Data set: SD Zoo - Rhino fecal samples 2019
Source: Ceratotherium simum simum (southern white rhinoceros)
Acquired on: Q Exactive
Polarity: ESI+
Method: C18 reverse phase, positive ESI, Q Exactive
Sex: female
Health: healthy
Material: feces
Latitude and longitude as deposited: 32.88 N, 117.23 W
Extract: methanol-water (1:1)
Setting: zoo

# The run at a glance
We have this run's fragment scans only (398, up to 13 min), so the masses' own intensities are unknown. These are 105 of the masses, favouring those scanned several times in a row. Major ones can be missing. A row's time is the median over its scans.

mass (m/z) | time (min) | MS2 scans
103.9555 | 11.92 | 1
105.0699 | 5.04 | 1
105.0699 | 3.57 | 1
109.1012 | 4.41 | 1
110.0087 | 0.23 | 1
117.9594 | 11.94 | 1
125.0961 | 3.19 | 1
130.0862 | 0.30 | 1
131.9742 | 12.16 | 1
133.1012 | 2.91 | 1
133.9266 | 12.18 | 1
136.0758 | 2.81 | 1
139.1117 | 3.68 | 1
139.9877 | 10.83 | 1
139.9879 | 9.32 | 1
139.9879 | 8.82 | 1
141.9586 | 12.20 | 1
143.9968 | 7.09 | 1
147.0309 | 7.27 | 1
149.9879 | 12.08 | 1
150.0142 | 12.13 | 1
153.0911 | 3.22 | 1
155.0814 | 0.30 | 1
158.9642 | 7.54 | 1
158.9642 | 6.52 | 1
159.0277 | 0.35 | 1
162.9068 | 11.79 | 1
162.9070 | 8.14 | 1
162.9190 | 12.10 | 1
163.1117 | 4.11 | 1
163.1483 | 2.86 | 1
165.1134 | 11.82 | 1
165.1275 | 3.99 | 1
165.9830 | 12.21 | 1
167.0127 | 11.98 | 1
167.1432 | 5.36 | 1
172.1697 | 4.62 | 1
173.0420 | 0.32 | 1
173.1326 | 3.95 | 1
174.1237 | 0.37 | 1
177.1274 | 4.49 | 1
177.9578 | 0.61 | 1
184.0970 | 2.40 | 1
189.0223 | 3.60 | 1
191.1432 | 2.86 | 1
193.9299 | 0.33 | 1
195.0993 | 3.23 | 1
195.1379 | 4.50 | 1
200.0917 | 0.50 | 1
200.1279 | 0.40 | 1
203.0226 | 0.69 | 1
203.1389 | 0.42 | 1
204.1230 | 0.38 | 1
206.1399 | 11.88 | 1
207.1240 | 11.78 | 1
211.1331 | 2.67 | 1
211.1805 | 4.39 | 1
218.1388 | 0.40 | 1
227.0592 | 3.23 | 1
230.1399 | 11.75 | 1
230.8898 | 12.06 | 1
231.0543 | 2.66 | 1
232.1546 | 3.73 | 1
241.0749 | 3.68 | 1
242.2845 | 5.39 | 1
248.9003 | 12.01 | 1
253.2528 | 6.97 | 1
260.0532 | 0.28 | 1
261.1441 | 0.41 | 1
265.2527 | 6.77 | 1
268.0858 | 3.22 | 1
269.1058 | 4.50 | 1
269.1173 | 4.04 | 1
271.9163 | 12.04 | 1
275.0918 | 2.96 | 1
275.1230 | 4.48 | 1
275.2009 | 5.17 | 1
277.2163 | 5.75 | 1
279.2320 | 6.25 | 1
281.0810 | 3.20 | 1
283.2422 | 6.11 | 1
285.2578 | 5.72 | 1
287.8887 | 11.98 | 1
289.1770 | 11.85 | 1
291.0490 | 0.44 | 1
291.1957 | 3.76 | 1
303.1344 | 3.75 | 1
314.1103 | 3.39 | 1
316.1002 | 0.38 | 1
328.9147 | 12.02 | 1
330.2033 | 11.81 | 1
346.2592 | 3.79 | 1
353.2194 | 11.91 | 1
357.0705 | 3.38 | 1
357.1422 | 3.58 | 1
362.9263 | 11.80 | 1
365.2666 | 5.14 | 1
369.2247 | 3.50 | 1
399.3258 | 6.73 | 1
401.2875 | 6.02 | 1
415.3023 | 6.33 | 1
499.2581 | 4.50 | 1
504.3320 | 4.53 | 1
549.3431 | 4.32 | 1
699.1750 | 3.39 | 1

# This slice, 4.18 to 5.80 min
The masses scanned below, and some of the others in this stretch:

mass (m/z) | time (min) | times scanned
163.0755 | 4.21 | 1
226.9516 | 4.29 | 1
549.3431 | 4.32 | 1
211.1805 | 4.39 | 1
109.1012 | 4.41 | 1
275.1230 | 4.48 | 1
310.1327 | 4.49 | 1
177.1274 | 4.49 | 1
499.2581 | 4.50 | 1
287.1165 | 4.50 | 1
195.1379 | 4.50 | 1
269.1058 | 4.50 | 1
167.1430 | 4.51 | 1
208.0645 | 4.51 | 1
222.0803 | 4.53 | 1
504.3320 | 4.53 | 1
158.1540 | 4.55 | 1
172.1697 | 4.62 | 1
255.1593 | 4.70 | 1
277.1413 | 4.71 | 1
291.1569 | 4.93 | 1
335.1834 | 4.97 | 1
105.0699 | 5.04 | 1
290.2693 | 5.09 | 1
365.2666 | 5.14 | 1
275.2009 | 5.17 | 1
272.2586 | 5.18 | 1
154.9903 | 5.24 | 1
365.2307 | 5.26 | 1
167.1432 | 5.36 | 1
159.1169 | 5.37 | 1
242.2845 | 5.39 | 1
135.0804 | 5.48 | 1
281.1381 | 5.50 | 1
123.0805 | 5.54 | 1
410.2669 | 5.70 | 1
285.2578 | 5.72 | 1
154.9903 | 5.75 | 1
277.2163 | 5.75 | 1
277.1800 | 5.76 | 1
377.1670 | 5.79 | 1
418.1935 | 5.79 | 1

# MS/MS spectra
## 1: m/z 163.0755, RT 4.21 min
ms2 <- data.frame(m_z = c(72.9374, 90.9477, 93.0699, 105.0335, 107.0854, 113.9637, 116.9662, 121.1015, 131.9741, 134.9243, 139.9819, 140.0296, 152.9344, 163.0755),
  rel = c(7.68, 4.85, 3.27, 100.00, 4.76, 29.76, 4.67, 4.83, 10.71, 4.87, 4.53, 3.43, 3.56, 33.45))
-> The ion is C10H11O2+. Confidence 0.92.
Annotated peaks: 163.0755 C10H11O2+ (precursor); 107.0854 C8H11+ loss of C2O2; 105.0335 C7H5O+ loss of C3H6O

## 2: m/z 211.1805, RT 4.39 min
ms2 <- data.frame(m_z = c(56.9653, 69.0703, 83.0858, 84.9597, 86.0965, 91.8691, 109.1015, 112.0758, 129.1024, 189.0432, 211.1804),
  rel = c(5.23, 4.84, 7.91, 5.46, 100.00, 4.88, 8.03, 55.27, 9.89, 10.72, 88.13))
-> The ion is C12H23N2O+. Confidence 1.00.
Annotated peaks: 211.1804 C12H23N2O+ (precursor); 129.1024 C6H13N2O+ loss of C6H10; 112.0758 C6H10NO+ loss of C6H13N; 109.1015 C8H13+ loss of C4H10N2O; 86.0965 C5H12N+ loss of C7H11NO; 83.0858 C6H11+ loss of C6H12N2O; 69.0703 C5H9+ loss of C7H14N2O

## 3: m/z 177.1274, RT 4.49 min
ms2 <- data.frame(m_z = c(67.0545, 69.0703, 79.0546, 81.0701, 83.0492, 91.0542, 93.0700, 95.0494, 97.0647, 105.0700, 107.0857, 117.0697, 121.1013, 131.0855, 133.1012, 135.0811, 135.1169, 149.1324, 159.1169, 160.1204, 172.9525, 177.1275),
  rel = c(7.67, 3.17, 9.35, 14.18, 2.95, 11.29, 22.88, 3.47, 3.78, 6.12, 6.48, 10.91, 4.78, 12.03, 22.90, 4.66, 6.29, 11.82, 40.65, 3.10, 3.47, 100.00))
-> The ion is C12H17O+. Confidence 1.00.
Annotated peaks: 177.1275 C12H17O+ (precursor); 159.1169 C12H15+ loss of H2O; 149.1324 C11H17+ loss of CO; 135.1169 C10H15+ loss of C2H2O; 135.0811 C9H11O+ loss of C3H6; 133.1012 C10H13+ loss of C2H4O; 131.0855 C10H11+ loss of C2H6O; 121.1013 C9H13+ loss of C3H4O; 117.0697 C9H9+ loss of C3H8O; 107.0857 C8H11+ loss of C4H6O; 105.0700 C8H9+ loss of C4H8O; 97.0647 C6H9O+ loss of C6H8; 95.0494 C6H7O+ loss of C6H10; 93.0700 C7H9+ loss of C5H8O; 91.0542 C7H7+ loss of C5H10O; 83.0492 C5H7O+ loss of C7H10; 81.0701 C6H9+ loss of C6H8O; 79.0546 C6H7+ loss of C6H10O; 69.0703 C5H9+ loss of C7H8O; 67.0545 C5H7+ loss of C7H10O

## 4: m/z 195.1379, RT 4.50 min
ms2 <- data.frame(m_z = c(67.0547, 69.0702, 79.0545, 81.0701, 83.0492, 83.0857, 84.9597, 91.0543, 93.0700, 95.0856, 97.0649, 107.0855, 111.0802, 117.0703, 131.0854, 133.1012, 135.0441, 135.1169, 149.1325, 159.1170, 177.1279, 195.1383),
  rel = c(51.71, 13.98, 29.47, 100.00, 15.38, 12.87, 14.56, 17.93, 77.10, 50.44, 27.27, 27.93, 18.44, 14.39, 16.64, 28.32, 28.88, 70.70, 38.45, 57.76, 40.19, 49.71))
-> The ion is C12H19O2+. Confidence 1.00.
Annotated peaks: 195.1383 C12H19O2+ (precursor); 177.1279 C12H17O+ loss of H2O; 159.1170 C12H15+ loss of 2 H2O; 149.1325 C11H17+ loss of CH2O2; 135.1169 C10H15+ loss of C2H4O2; 133.1012 C10H13+ loss of C2H6O2; 131.0854 C10H11+; 117.0703 C9H9+; 111.0802 C7H11O+ loss of C5H8O; 107.0855 C8H11+ loss of C4H8O2; 97.0649 C6H9O+ loss of C6H10O; 95.0856 C7H11+ loss of C5H8O2; 93.0700 C7H9+ loss of C5H10O2; 91.0543 C7H7+ loss of C5H12O2; 83.0857 C6H11+ loss of C6H8O2; 83.0492 C5H7O+ loss of C7H12O; 81.0701 C6H9+ loss of C6H10O2; 79.0545 C6H7+ loss of C6H12O2; 69.0702 C5H9+ loss of C7H10O2; 67.0547 C5H7+ loss of C7H12O2

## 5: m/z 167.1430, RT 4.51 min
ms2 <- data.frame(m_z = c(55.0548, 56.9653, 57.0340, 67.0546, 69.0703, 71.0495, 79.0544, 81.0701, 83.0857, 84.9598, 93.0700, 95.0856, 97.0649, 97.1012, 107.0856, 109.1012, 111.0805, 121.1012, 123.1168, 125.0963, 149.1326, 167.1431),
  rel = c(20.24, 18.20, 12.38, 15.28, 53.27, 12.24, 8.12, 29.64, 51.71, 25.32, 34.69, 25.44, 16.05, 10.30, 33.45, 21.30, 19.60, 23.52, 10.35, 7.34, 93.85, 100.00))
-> The ion is C11H19O+. Confidence 1.00.
Annotated peaks: 167.1431 C11H19O+ (precursor); 149.1326 C11H17+ loss of H2O; 125.0963 C8H13O+ loss of C3H6; 123.1168 C9H15+ loss of C2H4O; 121.1012 C9H13+ loss of C2H6O; 111.0805 C7H11O+ loss of C4H8; 109.1012 C8H13+ loss of C3H6O; 107.0856 C8H11+ loss of C3H8O; 97.1012 C7H13+ loss of C4H6O; 97.0649 C6H9O+ loss of C5H10; 95.0856 C7H11+ loss of C4H8O; 93.0700 C7H9+ loss of C4H10O; 83.0857 C6H11+ loss of C5H8O; 81.0701 C6H9+ loss of C5H10O; 79.0544 C6H7+ loss of C5H12O; 71.0495 C4H7O+ loss of C7H12; 69.0703 C5H9+ loss of C6H10O; 67.0546 C5H7+ loss of C6H12O; 57.0340 C3H5O+ loss of C8H14; 55.0548 C4H7+ loss of C7H12O

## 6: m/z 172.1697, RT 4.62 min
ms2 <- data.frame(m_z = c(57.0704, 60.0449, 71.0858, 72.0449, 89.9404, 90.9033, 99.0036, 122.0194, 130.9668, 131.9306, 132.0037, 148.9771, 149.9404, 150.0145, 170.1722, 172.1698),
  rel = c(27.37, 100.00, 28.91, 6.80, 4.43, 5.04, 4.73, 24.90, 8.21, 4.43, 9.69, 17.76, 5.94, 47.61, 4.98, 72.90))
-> Likely formula C10H21NO ([M+H]+, ion C10H22NO+). Confidence 0.98.
Candidates for C10H21NO [M+H]+, with the chance of each: N-octan-3-ylacetamide, CCCCCC(CC)NC(C)=O 10%; not listed 90%
Annotated peaks: 172.1698 C10H22NO+ (precursor); 72.0449 C3H6NO+ loss of C7H16; 71.0858 C5H11+ loss of C5H11NO; 60.0449 C2H6NO+ loss of C8H16; 57.0704 C4H9+ loss of C6H13NO

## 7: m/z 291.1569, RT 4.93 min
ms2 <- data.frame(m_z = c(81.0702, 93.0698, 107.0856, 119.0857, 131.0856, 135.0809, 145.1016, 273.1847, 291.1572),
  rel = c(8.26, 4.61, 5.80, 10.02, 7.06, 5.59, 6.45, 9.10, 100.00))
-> The ion is C15H24NaO4+. Another ion of the same compound would help confirm this. Confidence 0.91.
Annotated peaks: 291.1572 C15H24NaO4+ (precursor); 145.1016 C11H13+; 135.0809 C9H11O+ loss of C6H13NaO3; 131.0856 C10H11+; 119.0857 C9H11+ loss of C6H13NaO4; 107.0856 C8H11+ loss of C7H13NaO4; 93.0698 C7H9+ loss of C8H15NaO4; 81.0702 C6H9+

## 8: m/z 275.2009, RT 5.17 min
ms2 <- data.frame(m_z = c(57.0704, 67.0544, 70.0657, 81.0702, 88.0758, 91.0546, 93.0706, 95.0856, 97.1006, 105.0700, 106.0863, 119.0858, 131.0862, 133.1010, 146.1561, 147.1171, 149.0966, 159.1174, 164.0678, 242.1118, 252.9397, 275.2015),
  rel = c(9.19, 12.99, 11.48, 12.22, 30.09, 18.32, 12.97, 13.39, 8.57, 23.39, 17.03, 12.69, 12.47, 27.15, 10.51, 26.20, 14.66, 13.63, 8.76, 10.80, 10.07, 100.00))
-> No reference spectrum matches. No confident formula. Small ions: 159.1174 C12H15+, 149.0966 C10H13O+, 147.1171 C11H15+, 133.1010 C10H13+, 119.0858 C9H11+, 105.0700 C8H9+, 95.0856 C7H11+, 91.0546 C7H7+, 81.0702 C6H9+, 70.0657 C4H8N+, 67.0544 C5H7+, 57.0704 C4H9+. Possible markers: 91.0546 (benzyl or tropylium), 70.0657 (proline immonium).

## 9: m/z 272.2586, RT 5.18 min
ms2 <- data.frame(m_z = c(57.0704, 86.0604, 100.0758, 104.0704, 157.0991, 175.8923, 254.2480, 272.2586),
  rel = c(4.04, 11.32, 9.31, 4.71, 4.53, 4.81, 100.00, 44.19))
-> Likely formula C16H33NO2 ([M+H]+, ion C16H34NO2+). Confidence 0.80.
Candidates for C16H33NO2 [M+H]+, with the chance of each: CCCCCCCCCCCCN1CCOC(O)C1 (in silico) 11%; not listed 89%
Annotated peaks: 272.2586 C16H34NO2+ (precursor); 254.2480 C16H32NO+ loss of H2O; 104.0704 C4H10NO2+ loss of C12H24; 100.0758 C5H10NO+ loss of C11H24O; 86.0604 C4H8NO+ loss of C12H26O; 57.0704 C4H9+

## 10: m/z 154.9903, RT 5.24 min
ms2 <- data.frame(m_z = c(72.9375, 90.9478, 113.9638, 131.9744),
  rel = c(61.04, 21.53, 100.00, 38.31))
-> Reads as inorganic or metal-containing ion. Confidence 0.80.

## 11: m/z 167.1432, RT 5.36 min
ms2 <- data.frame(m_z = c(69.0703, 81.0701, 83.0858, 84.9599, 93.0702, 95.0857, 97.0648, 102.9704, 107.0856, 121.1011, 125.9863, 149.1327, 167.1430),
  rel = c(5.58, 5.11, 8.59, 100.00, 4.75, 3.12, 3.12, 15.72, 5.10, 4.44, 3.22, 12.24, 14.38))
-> The ion is C11H19O+. Much of the strong signal is not assigned to this ion.

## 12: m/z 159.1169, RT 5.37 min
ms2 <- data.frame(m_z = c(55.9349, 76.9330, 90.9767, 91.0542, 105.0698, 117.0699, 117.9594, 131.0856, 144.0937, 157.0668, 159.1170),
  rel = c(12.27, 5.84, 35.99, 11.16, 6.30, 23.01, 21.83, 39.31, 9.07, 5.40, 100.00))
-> The ion is C12H15+. This scan alone may not settle the call. Confidence 0.94.
Annotated peaks: 159.1170 C12H15+ (precursor); 144.0937 C11H12+•; 131.0856 C10H11+ loss of C2H4; 117.0699 C9H9+ loss of C3H6; 105.0698 C8H9+ loss of C4H6; 91.0542 C7H7+ loss of C5H8

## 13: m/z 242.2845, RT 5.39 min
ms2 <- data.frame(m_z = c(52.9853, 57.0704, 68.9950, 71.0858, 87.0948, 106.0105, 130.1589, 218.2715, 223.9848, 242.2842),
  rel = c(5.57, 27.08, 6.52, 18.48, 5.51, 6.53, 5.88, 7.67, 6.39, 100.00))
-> The ion is C16H36N+. This scan alone may not settle the call. Confidence 0.98.
Annotated peaks: 242.2842 C16H36N+ (precursor); 130.1589 C8H20N+ loss of C8H16; 71.0858 C5H11+ loss of C11H25N; 57.0704 C4H9+ loss of C12H27N

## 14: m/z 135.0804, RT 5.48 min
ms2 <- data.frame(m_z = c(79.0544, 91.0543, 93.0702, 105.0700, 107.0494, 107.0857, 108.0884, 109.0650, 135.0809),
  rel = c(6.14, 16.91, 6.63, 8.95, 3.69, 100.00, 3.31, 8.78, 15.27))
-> The ion is C9H11O+. Confidence 1.00. Likely class: Benzene and substituted derivatives.
Annotated peaks: 135.0809 C9H11O+ (precursor); 109.0650 C7H9O+ loss of C2H2; 107.0857 C8H11+ loss of CO; 105.0700 C8H9+ loss of CH2O; 93.0702 C7H9+ loss of C2H2O; 91.0543 C7H7+ loss of C2H4O; 79.0544 C6H7+ loss of C3H4O

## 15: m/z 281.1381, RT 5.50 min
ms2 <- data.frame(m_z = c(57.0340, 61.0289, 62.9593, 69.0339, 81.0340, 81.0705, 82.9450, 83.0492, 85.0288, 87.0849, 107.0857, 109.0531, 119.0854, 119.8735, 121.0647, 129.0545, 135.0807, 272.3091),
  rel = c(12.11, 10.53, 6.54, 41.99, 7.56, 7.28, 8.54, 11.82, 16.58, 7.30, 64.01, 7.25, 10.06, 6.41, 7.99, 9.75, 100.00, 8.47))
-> The ion is C15H21O5+. Confidence 1.00.
Candidates for C15H22O6 [M+H-H2O]+, with the chance of each: Cc1ccc(C2OC(CO)C(O)C(C(O)CO)O2)cc1C 27%; Cc1ccc(C2OCC(O)C(C(O)C(O)CO)O2)cc1C 9%; Cc1ccc(C2OCC(O)C(C(O)C(O)CO)O2)c(C)c1 7%; not listed 57%
Annotated peaks: 135.0807 C9H11O+ loss of C6H10O4; 129.0545 C6H9O3+ loss of C9H12O2; 121.0647 C8H9O+ loss of C7H12O4; 119.0854 C9H11+ loss of C6H10O5; 107.0857 C8H11+ loss of C7H10O5; 85.0288 C4H5O2+ loss of C11H16O3; 83.0492 C5H7O+ loss of C10H14O4; 81.0705 C6H9+; 81.0340 C5H5O+; 69.0339 C4H5O+; 61.0289 C2H5O2+; 57.0340 C3H5O+

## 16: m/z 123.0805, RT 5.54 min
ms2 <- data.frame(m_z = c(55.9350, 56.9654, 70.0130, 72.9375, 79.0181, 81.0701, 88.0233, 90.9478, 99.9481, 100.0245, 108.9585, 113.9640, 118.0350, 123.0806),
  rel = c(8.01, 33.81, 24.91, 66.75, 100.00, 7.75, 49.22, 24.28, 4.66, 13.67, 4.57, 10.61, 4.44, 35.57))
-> Likely formula C8H10O ([M+H]+, ion C8H11O+). Much of the strong signal is not assigned to this ion.

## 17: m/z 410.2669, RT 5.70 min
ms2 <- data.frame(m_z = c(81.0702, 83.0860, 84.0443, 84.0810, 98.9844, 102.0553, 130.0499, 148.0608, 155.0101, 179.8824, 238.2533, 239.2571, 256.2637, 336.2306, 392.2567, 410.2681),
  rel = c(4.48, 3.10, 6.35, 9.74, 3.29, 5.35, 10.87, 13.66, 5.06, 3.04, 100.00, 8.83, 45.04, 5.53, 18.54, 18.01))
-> [M+H]+ of LPE O-14:1, C19H40NO6P. Confidence 0.92.
Annotated peaks: 410.2681 C19H41NO6P+ (precursor); 392.2567 C19H39NO5P+ loss of H2O; 336.2306 C16H35NO4P+ loss of C3H6O2; 256.2637 C16H34NO+ loss of C3H7O5P; 238.2533 C16H32N+ loss of C3H9O6P; 155.0101 C3H8O5P+; 130.0499 C5H8NO3+; 102.0553 C4H8NO2+; 84.0810 C5H10N+; 84.0443 C4H6NO+; 81.0702 C6H9+

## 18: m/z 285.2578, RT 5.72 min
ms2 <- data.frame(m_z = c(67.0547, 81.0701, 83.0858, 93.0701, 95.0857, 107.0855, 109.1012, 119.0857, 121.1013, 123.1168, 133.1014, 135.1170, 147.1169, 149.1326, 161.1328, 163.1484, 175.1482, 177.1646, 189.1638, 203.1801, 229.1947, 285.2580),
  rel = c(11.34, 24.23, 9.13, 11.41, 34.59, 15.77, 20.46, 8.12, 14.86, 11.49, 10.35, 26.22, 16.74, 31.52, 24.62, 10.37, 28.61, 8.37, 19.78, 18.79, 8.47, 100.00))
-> The ion is C21H33+. Confidence 1.00. Likely class: Steroids and steroid derivatives.
Candidates, with the chance of each: pregnanediol, CC(O)C1CCC2C3CCC4CC(O)CCC4(C)C3CCC12C as [M+H-2H2O]+ 41%; 5alpha-pregnene-3beta-ol, C=CC1CCC2C3CCC4CC(O)CCC4(C)C3CCC12C as [M+H-H2O]+ 4%; not listed 55%
Annotated peaks: 285.2580 C21H33+ (precursor); 229.1947 C17H25+ loss of C4H8; 203.1801 C15H23+ loss of C6H10; 189.1638 C14H21+ loss of C7H12; 177.1646 C13H21+ loss of C8H12; 175.1482 C13H19+ loss of C8H14; 163.1484 C12H19+ loss of C9H14; 161.1328 C12H17+ loss of C9H16; 149.1326 C11H17+ loss of C10H16; 147.1169 C11H15+ loss of C10H18; 135.1170 C10H15+ loss of C11H18; 133.1014 C10H13+ loss of C11H20; 123.1168 C9H15+ loss of C12H18; 121.1013 C9H13+ loss of C12H20; 119.0857 C9H11+ loss of C12H22; 109.1012 C8H13+ loss of C13H20; 107.0855 C8H11+ loss of C13H22; 95.0857 C7H11+ loss of C14H22; 93.0701 C7H9+ loss of C14H24; 83.0858 C6H11+; 81.0701 C6H9+; 67.0547 C5H7+

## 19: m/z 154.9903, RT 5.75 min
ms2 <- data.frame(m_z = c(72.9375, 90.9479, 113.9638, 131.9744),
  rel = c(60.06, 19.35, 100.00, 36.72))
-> Reads as inorganic or metal-containing ion. Confidence 0.80.

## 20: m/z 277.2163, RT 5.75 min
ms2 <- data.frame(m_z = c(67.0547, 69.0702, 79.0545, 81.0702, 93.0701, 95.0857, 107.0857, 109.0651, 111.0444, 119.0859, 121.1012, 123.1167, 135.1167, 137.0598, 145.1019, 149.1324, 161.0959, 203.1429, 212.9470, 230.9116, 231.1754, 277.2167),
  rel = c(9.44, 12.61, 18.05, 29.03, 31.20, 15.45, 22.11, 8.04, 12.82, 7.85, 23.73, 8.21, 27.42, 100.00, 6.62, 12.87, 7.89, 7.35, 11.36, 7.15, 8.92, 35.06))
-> The ion is C18H29O2+. Confidence 1.00. Likely class: Fatty Acyls.
Annotated peaks: 277.2167 C18H29O2+ (precursor); 231.1754 C16H23O+ loss of C2H6O; 203.1429 C14H19O+ loss of C4H10O; 161.0959 C11H13O+ loss of C7H16O; 149.1324 C11H17+ loss of C7H12O2; 145.1019 C11H13+ loss of C7H16O2; 137.0598 C8H9O2+ loss of C10H20; 135.1167 C10H15+ loss of C8H14O2; 123.1167 C9H15+ loss of C9H14O2; 121.1012 C9H13+ loss of C9H16O2; 119.0859 C9H11+ loss of C9H18O2; 111.0444 C6H7O2+ loss of C12H22; 109.0651 C7H9O+ loss of C11H20O; 107.0857 C8H11+ loss of C10H18O2; 95.0857 C7H11+ loss of C11H18O2; 93.0701 C7H9+ loss of C11H20O2; 81.0702 C6H9+ loss of C12H20O2; 79.0545 C6H7+ loss of C12H22O2; 69.0702 C5H9+; 67.0547 C5H7+

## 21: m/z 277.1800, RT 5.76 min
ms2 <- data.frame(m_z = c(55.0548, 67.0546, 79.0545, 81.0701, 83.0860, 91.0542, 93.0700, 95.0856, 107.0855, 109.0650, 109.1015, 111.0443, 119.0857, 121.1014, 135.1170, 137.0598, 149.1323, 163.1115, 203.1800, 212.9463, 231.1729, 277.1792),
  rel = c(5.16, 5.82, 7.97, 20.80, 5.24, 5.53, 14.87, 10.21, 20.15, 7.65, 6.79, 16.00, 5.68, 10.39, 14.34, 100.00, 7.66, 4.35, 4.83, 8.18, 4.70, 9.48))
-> The ion is C17H25O3+. Confidence 1.00.
Annotated peaks: 277.1792 C17H25O3+ (precursor); 203.1800 C15H23+ loss of C2H2O3; 163.1115 C11H15O+ loss of C6H10O2; 149.1323 C11H17+ loss of C6H8O3; 137.0598 C8H9O2+ loss of C9H16O; 135.1170 C10H15+ loss of C7H10O3; 121.1014 C9H13+ loss of C8H12O3; 119.0857 C9H11+ loss of C8H14O3; 111.0443 C6H7O2+ loss of C11H18O; 109.1015 C8H13+ loss of C9H12O3; 109.0650 C7H9O+ loss of C10H16O2; 107.0855 C8H11+ loss of C9H14O3; 95.0856 C7H11+ loss of C10H14O3; 93.0700 C7H9+ loss of C10H16O3; 91.0542 C7H7+ loss of C10H18O3; 83.0860 C6H11+ loss of C11H14O3; 81.0701 C6H9+ loss of C11H16O3; 79.0545 C6H7+ loss of C11H18O3; 67.0546 C5H7+; 55.0548 C4H7+

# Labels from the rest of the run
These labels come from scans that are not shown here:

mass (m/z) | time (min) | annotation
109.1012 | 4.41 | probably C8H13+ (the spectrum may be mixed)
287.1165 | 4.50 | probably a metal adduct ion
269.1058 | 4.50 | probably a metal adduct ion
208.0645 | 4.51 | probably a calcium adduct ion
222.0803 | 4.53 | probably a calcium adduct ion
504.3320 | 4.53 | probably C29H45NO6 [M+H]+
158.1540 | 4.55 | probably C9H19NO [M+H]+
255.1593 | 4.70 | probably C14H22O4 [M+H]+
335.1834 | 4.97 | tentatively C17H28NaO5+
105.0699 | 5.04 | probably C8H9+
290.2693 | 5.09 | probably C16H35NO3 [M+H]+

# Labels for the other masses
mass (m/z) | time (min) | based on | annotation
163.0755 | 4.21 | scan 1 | C10H11O2+
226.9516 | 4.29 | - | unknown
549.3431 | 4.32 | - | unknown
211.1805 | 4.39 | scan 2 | C12H23N2O+
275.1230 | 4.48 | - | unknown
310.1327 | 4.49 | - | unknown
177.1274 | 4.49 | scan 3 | C12H17O+
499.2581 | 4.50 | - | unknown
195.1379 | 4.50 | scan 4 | C12H19O2+
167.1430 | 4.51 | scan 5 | C11H19O+
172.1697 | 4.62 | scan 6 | probably C10H21NO [M+H]+
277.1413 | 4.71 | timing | probably [M+Na]+ of the molecule that gives 255.1593 (C14H22O4)
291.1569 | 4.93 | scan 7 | probably C15H24NaO4+
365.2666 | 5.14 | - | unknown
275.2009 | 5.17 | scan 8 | unknown
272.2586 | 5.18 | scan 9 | probably C16H33NO2 [M+H]+
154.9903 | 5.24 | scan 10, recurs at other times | probably an inorganic or metal-containing ion (perhaps background, or a peak's tail)
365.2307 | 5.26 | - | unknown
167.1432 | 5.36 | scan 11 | probably C11H19O+ (the spectrum may be mixed)
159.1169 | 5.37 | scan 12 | probably C12H15+
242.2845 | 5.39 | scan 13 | probably C16H36N+
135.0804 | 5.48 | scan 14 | C9H11O+
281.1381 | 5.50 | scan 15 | C15H21O5+
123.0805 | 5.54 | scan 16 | probably C8H10O [M+H]+ (the spectrum may be mixed)
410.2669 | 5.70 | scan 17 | LPE O-14:1, C19H40NO6P [M+H]+
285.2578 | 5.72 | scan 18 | C21H33+
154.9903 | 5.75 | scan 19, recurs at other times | probably an inorganic or metal-containing ion (perhaps background, or a peak's tail)
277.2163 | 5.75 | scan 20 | C18H29O2+
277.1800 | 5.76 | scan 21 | C17H25O3+
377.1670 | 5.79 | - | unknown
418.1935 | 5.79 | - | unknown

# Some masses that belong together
- At 4.70 min, 2 masses probably come from one molecule, C14H22O4: 255.1593 [M+H]+ and 277.1413 [M+Na]+.